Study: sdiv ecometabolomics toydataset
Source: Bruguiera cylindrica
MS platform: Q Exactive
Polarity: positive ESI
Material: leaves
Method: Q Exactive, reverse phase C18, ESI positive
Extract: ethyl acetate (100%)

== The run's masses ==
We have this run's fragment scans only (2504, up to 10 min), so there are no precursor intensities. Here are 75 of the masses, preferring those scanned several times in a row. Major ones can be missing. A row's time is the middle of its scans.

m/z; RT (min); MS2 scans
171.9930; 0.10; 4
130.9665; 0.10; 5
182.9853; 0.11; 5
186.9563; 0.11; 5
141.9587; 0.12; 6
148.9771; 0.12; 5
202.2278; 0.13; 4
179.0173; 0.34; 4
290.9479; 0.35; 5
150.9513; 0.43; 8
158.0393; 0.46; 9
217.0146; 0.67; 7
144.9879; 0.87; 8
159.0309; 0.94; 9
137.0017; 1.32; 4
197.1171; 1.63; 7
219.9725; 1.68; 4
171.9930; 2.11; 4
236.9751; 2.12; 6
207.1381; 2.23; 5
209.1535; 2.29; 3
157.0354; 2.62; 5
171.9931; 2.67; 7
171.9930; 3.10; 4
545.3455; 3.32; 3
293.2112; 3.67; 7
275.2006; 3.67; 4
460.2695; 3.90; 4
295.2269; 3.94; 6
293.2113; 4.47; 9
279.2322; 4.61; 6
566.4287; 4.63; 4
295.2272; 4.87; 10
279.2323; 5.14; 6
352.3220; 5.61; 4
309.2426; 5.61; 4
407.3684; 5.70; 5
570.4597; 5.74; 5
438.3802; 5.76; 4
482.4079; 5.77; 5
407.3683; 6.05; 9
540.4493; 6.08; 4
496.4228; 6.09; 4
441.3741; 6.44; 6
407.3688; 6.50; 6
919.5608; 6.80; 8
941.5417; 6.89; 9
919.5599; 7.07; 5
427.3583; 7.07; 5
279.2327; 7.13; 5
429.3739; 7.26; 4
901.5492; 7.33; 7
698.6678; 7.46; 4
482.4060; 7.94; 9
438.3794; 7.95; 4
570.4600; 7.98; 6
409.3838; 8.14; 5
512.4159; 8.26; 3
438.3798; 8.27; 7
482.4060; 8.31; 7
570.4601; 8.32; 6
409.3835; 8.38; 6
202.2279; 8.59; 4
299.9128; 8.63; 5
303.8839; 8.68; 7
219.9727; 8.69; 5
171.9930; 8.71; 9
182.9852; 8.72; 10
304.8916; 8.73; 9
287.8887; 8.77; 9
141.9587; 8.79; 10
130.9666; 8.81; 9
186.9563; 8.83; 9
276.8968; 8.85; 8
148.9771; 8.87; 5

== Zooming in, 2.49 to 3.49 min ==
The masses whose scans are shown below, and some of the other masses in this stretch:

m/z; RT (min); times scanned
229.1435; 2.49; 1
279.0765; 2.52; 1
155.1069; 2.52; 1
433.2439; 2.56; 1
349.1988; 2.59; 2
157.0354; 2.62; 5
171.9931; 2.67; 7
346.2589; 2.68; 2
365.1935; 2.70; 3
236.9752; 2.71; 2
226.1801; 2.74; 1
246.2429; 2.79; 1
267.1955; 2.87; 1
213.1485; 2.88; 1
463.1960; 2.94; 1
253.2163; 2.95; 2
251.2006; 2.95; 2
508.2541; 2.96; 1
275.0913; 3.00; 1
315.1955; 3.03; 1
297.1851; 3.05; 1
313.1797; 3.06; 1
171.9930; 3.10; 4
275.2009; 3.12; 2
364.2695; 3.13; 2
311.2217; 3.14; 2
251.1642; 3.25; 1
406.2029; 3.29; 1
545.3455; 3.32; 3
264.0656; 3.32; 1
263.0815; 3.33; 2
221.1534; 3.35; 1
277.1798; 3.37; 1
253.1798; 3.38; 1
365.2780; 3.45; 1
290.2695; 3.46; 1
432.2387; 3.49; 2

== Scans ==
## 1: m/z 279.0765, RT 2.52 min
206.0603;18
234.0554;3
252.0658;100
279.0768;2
Tentative composition C16H11N2O3+. (p = 0.62).
Assigned peaks:
- 206.0603 = C14H8NO+ loss of C2H3NO2
- 252.0658 = C15H10NO3+ loss of HCN
- 279.0768 = C16H11N2O3+ (precursor)

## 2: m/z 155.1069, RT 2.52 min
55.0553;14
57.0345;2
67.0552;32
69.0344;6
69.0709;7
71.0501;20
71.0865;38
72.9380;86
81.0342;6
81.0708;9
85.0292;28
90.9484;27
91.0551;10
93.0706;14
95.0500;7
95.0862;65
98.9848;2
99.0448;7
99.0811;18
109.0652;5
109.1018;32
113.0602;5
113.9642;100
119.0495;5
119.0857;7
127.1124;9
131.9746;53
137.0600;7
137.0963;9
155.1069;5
Ion formula C9H15O2+; adduct and structure open. Some main peaks are unassigned, so the spectrum may be mixed.

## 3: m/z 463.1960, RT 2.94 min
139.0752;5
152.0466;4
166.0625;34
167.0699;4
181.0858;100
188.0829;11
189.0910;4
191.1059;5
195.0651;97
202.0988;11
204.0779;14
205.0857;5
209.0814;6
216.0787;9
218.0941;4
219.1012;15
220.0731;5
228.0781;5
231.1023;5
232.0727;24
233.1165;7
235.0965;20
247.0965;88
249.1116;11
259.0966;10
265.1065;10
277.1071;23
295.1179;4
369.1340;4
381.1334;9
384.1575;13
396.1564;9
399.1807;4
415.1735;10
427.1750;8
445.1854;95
Ion C24H31O9+, likely [M+H]+ of C24H30O9; structure open. (p = 0.97). Likely class: Furanoid lignans.
Assigned peaks:
- 139.0752 = C8H11O2+
- 166.0625 = C9H10O3+•
- 167.0699 = C9H11O3+
- 181.0858 = C10H13O3+
- 188.0829 = C12H12O2+•
- 189.0910 = C12H13O2+
- 195.0651 = C10H11O4+
- 202.0988 = C13H14O2+•
- 204.0779 = C12H12O3+•
- 205.0857 = C12H13O3+
- 209.0814 = C11H13O4+
- 231.1023 = C14H15O3+
- 232.0727 = C13H12O4+•
- 235.0965 = C13H15O4+
- 247.0965 = C14H15O4+
- 259.0966 = C15H15O4+
- 277.1071 = C15H17O5+
- 381.1334 = C22H21O6+
- 384.1575 = C22H24O6+•
- 399.1807 = C23H27O6+ loss of CH2O2 + H2O
- 427.1750 = C24H27O7+ loss of 2 H2O
- 445.1854 = C24H29O8+ loss of H2O
Structure candidates for C24H30O9 [M+H]+, most likely first:
- COc1cc(C(=O)C2COC(c3cc(OC)c(OC)c(OC)c3)C2CO)cc(OC)c1OC (24%)
- COc1cc(C(=O)C2COCC2C(O)c2cc(OC)c(OC)c(OC)c2)cc(OC)c1OC (4%)
- COc1cc(C2OCC3C2COC3(O)c2cc(OC)c(OC)c(OC)c2)cc(OC)c1OC (in silico) (4%)
- none of these (68%)

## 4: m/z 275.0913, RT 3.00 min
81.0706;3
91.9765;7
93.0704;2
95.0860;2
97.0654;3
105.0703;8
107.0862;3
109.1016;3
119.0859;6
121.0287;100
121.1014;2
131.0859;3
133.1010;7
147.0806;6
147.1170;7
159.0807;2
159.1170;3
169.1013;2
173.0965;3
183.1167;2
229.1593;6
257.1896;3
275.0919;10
Ion C15H15O5+, likely [M+H]+ of C15H14O5; structure open. (p = 0.80).
Assigned peaks:
- 105.0703 = C8H9+
- 119.0859 = C9H11+
- 121.0287 = C7H5O2+
- 147.0806 = C10H11O+
- 275.0919 = C15H15O5+ (precursor)

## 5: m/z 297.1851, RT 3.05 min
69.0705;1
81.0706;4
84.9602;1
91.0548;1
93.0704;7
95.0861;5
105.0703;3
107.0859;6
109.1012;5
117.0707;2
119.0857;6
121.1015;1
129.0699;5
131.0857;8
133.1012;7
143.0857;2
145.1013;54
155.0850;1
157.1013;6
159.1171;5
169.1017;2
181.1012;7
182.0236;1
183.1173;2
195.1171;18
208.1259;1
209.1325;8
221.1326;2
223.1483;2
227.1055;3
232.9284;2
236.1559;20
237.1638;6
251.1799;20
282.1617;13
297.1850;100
Ion formula C20H25O2+; adduct and structure open. (p = 1.00).
Assigned peaks:
- 81.0706 = C6H9+
- 93.0704 = C7H9+
- 95.0861 = C7H11+
- 105.0703 = C8H9+
- 107.0859 = C8H11+
- 109.1012 = C8H13+
- 119.0857 = C9H11+
- 129.0699 = C10H9+
- 131.0857 = C10H11+
- 133.1012 = C10H13+
- 145.1013 = C11H13+
- 157.1013 = C12H13+
- 159.1171 = C12H15+
- 169.1017 = C13H13+
- 181.1012 = C14H13+
- 195.1171 = C15H15+
- 209.1325 = C16H17+ loss of C4H8O2
- 236.1559 = C18H20+•
- 237.1638 = C18H21+ loss of C2H4O2
- 251.1799 = C19H23+ loss of CH2O2
- 282.1617 = C19H22O2+•
- 297.1850 = C20H25O2+ (precursor)

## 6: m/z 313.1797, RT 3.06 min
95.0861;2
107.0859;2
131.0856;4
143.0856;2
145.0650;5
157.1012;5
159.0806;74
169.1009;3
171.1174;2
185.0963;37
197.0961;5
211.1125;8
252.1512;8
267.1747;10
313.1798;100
Ion formula C20H25O3+; adduct and structure open. (p = 1.00).
Assigned peaks:
- 131.0856 = C10H11+
- 145.0650 = C10H9O+
- 157.1012 = C12H13+
- 159.0806 = C11H11O+
- 169.1009 = C13H13+
- 185.0963 = C13H13O+
- 197.0961 = C14H13O+
- 211.1125 = C15H15O+
- 252.1512 = C18H20O+•
- 267.1747 = C19H23O+ loss of CH2O2
- 313.1798 = C20H25O3+ (precursor)

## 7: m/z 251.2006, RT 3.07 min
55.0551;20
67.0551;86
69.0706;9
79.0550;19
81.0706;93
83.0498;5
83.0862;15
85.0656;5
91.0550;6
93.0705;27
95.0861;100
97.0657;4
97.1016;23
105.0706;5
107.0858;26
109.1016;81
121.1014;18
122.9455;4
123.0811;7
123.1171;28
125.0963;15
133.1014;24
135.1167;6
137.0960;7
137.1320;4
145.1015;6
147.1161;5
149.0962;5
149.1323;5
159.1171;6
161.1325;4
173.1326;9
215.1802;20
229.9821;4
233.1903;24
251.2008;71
Ion formula C16H27O2+; adduct and structure open. (p = 1.00).
Assigned peaks:
- 55.0551 = C4H7+
- 67.0551 = C5H7+
- 69.0706 = C5H9+
- 79.0550 = C6H7+
- 81.0706 = C6H9+
- 83.0498 = C5H7O+
- 83.0862 = C6H11+
- 85.0656 = C5H9O+
- 91.0550 = C7H7+
- 93.0705 = C7H9+
- 95.0861 = C7H11+
- 97.1016 = C7H13+
- 105.0706 = C8H9+
- 107.0858 = C8H11+
- 109.1016 = C8H13+
- 123.0811 = C8H11O+
- 123.1171 = C9H15+
- 125.0963 = C8H13O+
- 133.1014 = C10H13+
- 135.1167 = C10H15+
- 137.0960 = C9H13O+
- 149.0962 = C10H13O+
- 149.1323 = C11H17+
- 173.1326 = C13H17+
- 215.1802 = C16H23+ loss of 2 H2O
- 233.1903 = C16H25O+ loss of H2O
- 251.2008 = C16H27O2+ (precursor)

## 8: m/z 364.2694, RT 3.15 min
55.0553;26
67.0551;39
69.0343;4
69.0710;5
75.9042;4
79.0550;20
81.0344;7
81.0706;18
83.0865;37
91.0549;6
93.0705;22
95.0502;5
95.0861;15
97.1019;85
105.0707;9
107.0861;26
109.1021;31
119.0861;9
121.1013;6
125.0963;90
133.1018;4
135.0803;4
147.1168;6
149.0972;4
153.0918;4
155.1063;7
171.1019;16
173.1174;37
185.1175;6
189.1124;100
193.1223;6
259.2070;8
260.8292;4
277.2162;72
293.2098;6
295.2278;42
Ion C18H38NO6+, likely [M+NH4]+ of C18H34O6; structure open. (p = 0.95).
Assigned peaks:
- 55.0553 = C4H7+
- 67.0551 = C5H7+
- 69.0343 = C4H5O+
- 69.0710 = C5H9+
- 79.0550 = C6H7+
- 81.0344 = C5H5O+
- 81.0706 = C6H9+
- 83.0865 = C6H11+
- 91.0549 = C7H7+
- 93.0705 = C7H9+
- 95.0502 = C6H7O+
- 95.0861 = C7H11+
- 97.1019 = C7H13+
- 105.0707 = C8H9+
- 107.0861 = C8H11+
- 109.1021 = C8H13+
- 119.0861 = C9H11+
- 125.0963 = C8H13O+
- 133.1018 = C10H13+
- 135.0803 = C9H11O+
- 147.1168 = C11H15+
- 149.0972 = C10H13O+
- 155.1063 = C9H15O2+
- 171.1019 = C9H15O3+
- 173.1174 = C9H17O3+
- 185.1175 = C10H17O3+
- 189.1124 = C9H17O4+
- 193.1223 = C12H17O2+

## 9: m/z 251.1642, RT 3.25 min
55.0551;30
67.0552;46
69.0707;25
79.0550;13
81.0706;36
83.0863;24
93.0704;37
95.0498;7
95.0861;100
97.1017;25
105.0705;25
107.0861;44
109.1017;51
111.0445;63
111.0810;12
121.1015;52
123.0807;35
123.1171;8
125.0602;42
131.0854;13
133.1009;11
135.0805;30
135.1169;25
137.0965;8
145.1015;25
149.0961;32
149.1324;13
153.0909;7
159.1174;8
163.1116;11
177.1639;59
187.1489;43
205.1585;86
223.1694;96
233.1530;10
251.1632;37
Ion formula C15H23O3+; adduct and structure open. (p = 1.00).
Assigned peaks:
- 55.0551 = C4H7+
- 67.0552 = C5H7+
- 69.0707 = C5H9+
- 79.0550 = C6H7+
- 81.0706 = C6H9+
- 83.0863 = C6H11+
- 93.0704 = C7H9+
- 95.0498 = C6H7O+
- 95.0861 = C7H11+
- 97.1017 = C7H13+
- 105.0705 = C8H9+
- 107.0861 = C8H11+
- 109.1017 = C8H13+
- 111.0445 = C6H7O2+
- 111.0810 = C7H11O+
- 123.0807 = C8H11O+
- 123.1171 = C9H15+
- 125.0602 = C7H9O2+
- 131.0854 = C10H11+
- 133.1009 = C10H13+
- 135.0805 = C9H11O+
- 135.1169 = C10H15+
- 137.0965 = C9H13O+
- 145.1015 = C11H13+
- 149.0961 = C10H13O+
- 149.1324 = C11H17+
- 153.0909 = C9H13O2+ loss of C6H10O
- 159.1174 = C12H15+ loss of C3H8O3
- 163.1116 = C11H15O+ loss of C4H8O2
- 177.1639 = C13H21+ loss of C2H2O3
- 187.1489 = C14H19+ loss of CH2O2 + H2O
- 205.1585 = C14H21O+ loss of CH2O2
- 223.1694 = C14H23O2+ loss of CO
- 251.1632 = C15H23O3+ (precursor)

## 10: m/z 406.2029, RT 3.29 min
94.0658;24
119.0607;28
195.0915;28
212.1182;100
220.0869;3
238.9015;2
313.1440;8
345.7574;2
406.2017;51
Ion formula C26H24N5+; adduct and structure open. (p = 0.98).
Assigned peaks:
- 94.0658 = C6H8N+
- 119.0607 = C7H7N2+
- 195.0915 = C13H11N2+
- 212.1182 = C13H14N3+
- 406.2017 = C26H24N5+ (precursor)

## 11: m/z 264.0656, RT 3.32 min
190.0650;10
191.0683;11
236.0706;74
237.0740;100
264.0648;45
Tentative composition C16H10NO3+.

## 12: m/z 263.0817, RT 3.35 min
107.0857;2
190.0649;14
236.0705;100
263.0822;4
Losses from the precursor: HCN to 236.0705. Tentative formulas, best first: C16H11N2O2+ 0.87. Assuming C16H11N2O2+: fragment formulas: 236.0705 C15H10NO2+, 190.0649 C14H8N+.

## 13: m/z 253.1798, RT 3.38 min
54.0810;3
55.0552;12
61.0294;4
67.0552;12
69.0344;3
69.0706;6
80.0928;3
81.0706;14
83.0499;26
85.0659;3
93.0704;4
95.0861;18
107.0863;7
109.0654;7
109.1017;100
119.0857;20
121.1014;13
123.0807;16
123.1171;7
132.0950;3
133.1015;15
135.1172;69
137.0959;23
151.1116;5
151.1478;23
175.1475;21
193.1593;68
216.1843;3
Ion C15H25O3+, likely [M+H]+ of C15H24O3; structure open. (p = 0.83).
Assigned peaks:
- 55.0552 = C4H7+
- 61.0294 = C2H5O2+
- 67.0552 = C5H7+
- 69.0706 = C5H9+
- 81.0706 = C6H9+
- 83.0499 = C5H7O+
- 95.0861 = C7H11+
- 107.0863 = C8H11+
- 109.0654 = C7H9O+
- 109.1017 = C8H13+
- 119.0857 = C9H11+
- 123.0807 = C8H11O+
- 123.1171 = C9H15+
- 133.1015 = C10H13+
- 135.1172 = C10H15+
- 137.0959 = C9H13O+
- 151.1116 = C10H15O+
- 151.1478 = C11H19+
- 193.1593 = C13H21O+ loss of C2H4O2

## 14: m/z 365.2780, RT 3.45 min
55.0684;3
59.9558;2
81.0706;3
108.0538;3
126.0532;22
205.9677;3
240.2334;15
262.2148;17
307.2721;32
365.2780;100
Lauramidopropyl betaine, CCCCCCCCCCCC(=O)NCCC[N+](C)(C)CC(=O)[O-] or a close isomer (C19H38N2O3, [M+Na]+). (p = 0.93).
Assigned peaks:
- 81.0706 = C6H9+
- 126.0532 = C4H9NNaO2+
- 240.2334 = C15H30NO+
- 262.2148 = C15H29NNaO+
- 307.2721 = C17H36N2NaO+ loss of C2H2O2
- 365.2780 = C19H38N2NaO3+ (precursor)

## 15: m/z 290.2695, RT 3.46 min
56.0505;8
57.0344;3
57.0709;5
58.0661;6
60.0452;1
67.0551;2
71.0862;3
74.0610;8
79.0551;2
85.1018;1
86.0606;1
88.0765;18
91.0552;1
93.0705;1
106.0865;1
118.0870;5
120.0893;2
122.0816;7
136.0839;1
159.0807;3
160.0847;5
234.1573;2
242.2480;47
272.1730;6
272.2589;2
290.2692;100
Ion formula C16H36NO3+; adduct and structure open. (p = 0.99). Likely class: Organonitrogen compounds.
Assigned peaks:
- 56.0505 = C3H6N+
- 57.0344 = C3H5O+
- 57.0709 = C4H9+
- 58.0661 = C3H8N+
- 67.0551 = C5H7+
- 71.0862 = C5H11+
- 74.0610 = C3H8NO+
- 79.0551 = C6H7+
- 88.0765 = C4H10NO+
- 118.0870 = C5H12NO2+
- 122.0816 = C4H12NO3+
- 242.2480 = C15H32NO+ loss of CH4O2
- 272.2589 = C16H34NO2+ loss of H2O
- 290.2692 = C16H36NO3+ (precursor)

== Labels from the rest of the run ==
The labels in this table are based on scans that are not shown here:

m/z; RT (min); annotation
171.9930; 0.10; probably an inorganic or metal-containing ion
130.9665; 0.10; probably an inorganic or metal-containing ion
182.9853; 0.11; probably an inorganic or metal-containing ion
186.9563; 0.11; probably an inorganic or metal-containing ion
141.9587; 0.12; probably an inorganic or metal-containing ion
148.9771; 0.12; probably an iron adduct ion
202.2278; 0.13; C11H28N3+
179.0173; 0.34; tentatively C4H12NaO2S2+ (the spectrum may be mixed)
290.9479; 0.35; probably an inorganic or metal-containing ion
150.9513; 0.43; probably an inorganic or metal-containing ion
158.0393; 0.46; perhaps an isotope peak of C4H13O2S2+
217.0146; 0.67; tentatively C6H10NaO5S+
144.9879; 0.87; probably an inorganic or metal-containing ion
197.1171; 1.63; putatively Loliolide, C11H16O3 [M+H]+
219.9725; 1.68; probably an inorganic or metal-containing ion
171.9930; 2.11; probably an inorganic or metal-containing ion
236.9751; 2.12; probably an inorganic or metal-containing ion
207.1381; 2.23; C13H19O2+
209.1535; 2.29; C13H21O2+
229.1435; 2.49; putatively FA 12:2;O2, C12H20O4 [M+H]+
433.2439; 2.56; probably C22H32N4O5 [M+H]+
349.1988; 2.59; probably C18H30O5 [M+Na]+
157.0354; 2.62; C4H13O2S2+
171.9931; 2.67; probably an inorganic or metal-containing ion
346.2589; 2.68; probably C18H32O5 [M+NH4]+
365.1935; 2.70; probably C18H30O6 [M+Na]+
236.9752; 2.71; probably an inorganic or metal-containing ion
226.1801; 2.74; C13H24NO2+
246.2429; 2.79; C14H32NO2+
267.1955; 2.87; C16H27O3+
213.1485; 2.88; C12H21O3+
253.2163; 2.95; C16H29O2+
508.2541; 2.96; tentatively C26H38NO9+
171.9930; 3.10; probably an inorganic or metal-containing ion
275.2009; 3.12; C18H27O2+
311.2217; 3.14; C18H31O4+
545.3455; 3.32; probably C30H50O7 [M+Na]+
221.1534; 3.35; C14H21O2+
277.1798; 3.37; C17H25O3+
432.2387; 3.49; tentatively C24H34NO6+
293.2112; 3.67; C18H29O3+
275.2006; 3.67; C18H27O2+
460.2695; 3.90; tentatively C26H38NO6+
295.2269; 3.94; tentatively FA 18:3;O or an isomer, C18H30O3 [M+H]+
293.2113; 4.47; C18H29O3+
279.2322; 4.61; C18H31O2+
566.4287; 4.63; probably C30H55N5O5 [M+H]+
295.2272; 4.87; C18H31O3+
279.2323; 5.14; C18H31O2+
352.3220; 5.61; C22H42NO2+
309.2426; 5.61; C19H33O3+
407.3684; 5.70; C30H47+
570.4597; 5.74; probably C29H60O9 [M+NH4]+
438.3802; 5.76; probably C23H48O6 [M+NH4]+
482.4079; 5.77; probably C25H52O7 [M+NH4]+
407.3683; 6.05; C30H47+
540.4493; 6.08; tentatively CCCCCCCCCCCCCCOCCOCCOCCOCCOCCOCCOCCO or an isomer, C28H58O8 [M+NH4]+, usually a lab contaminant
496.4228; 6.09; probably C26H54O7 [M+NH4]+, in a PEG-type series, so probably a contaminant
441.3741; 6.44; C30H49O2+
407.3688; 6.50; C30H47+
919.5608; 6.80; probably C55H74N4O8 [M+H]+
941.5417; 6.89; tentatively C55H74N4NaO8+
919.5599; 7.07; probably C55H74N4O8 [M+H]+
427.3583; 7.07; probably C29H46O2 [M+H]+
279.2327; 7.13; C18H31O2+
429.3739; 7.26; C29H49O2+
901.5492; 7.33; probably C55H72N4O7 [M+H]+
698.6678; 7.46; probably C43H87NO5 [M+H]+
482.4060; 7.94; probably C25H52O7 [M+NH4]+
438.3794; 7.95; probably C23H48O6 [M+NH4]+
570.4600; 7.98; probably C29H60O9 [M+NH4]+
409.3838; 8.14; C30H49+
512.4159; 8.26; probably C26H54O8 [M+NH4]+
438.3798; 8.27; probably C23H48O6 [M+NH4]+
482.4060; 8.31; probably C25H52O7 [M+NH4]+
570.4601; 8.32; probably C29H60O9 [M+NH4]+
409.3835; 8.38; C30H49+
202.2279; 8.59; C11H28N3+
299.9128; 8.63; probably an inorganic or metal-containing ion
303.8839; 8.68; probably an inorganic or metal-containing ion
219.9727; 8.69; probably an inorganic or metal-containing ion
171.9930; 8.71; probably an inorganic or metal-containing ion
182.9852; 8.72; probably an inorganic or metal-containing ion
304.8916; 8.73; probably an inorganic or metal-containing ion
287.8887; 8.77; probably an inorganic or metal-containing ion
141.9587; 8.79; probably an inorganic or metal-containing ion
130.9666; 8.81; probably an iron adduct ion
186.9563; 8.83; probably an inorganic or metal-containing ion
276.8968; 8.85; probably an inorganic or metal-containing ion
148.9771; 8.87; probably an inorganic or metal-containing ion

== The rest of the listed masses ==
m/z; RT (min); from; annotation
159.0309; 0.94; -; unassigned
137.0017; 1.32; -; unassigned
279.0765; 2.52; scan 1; tentatively C16H11N2O3+
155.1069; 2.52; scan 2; probably C9H15O2+ (the spectrum may be mixed)
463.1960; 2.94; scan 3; probably C24H30O9 [M+H]+
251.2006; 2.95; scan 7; C16H27O2+
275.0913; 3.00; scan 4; probably C15H14O5 [M+H]+
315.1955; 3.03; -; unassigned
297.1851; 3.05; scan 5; C20H25O2+
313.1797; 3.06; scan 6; C20H25O3+
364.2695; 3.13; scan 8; probably C18H34O6 [M+NH4]+
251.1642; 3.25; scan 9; C15H23O3+
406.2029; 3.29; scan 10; C26H24N5+
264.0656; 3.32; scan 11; tentatively C16H10NO3+
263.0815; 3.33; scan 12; unassigned
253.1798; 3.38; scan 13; probably C15H24O3 [M+H]+
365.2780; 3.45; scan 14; Lauramidopropyl betaine or an isomer, C19H38N2O3 [M+Na]+, usually a lab contaminant
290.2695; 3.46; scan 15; C16H36NO3+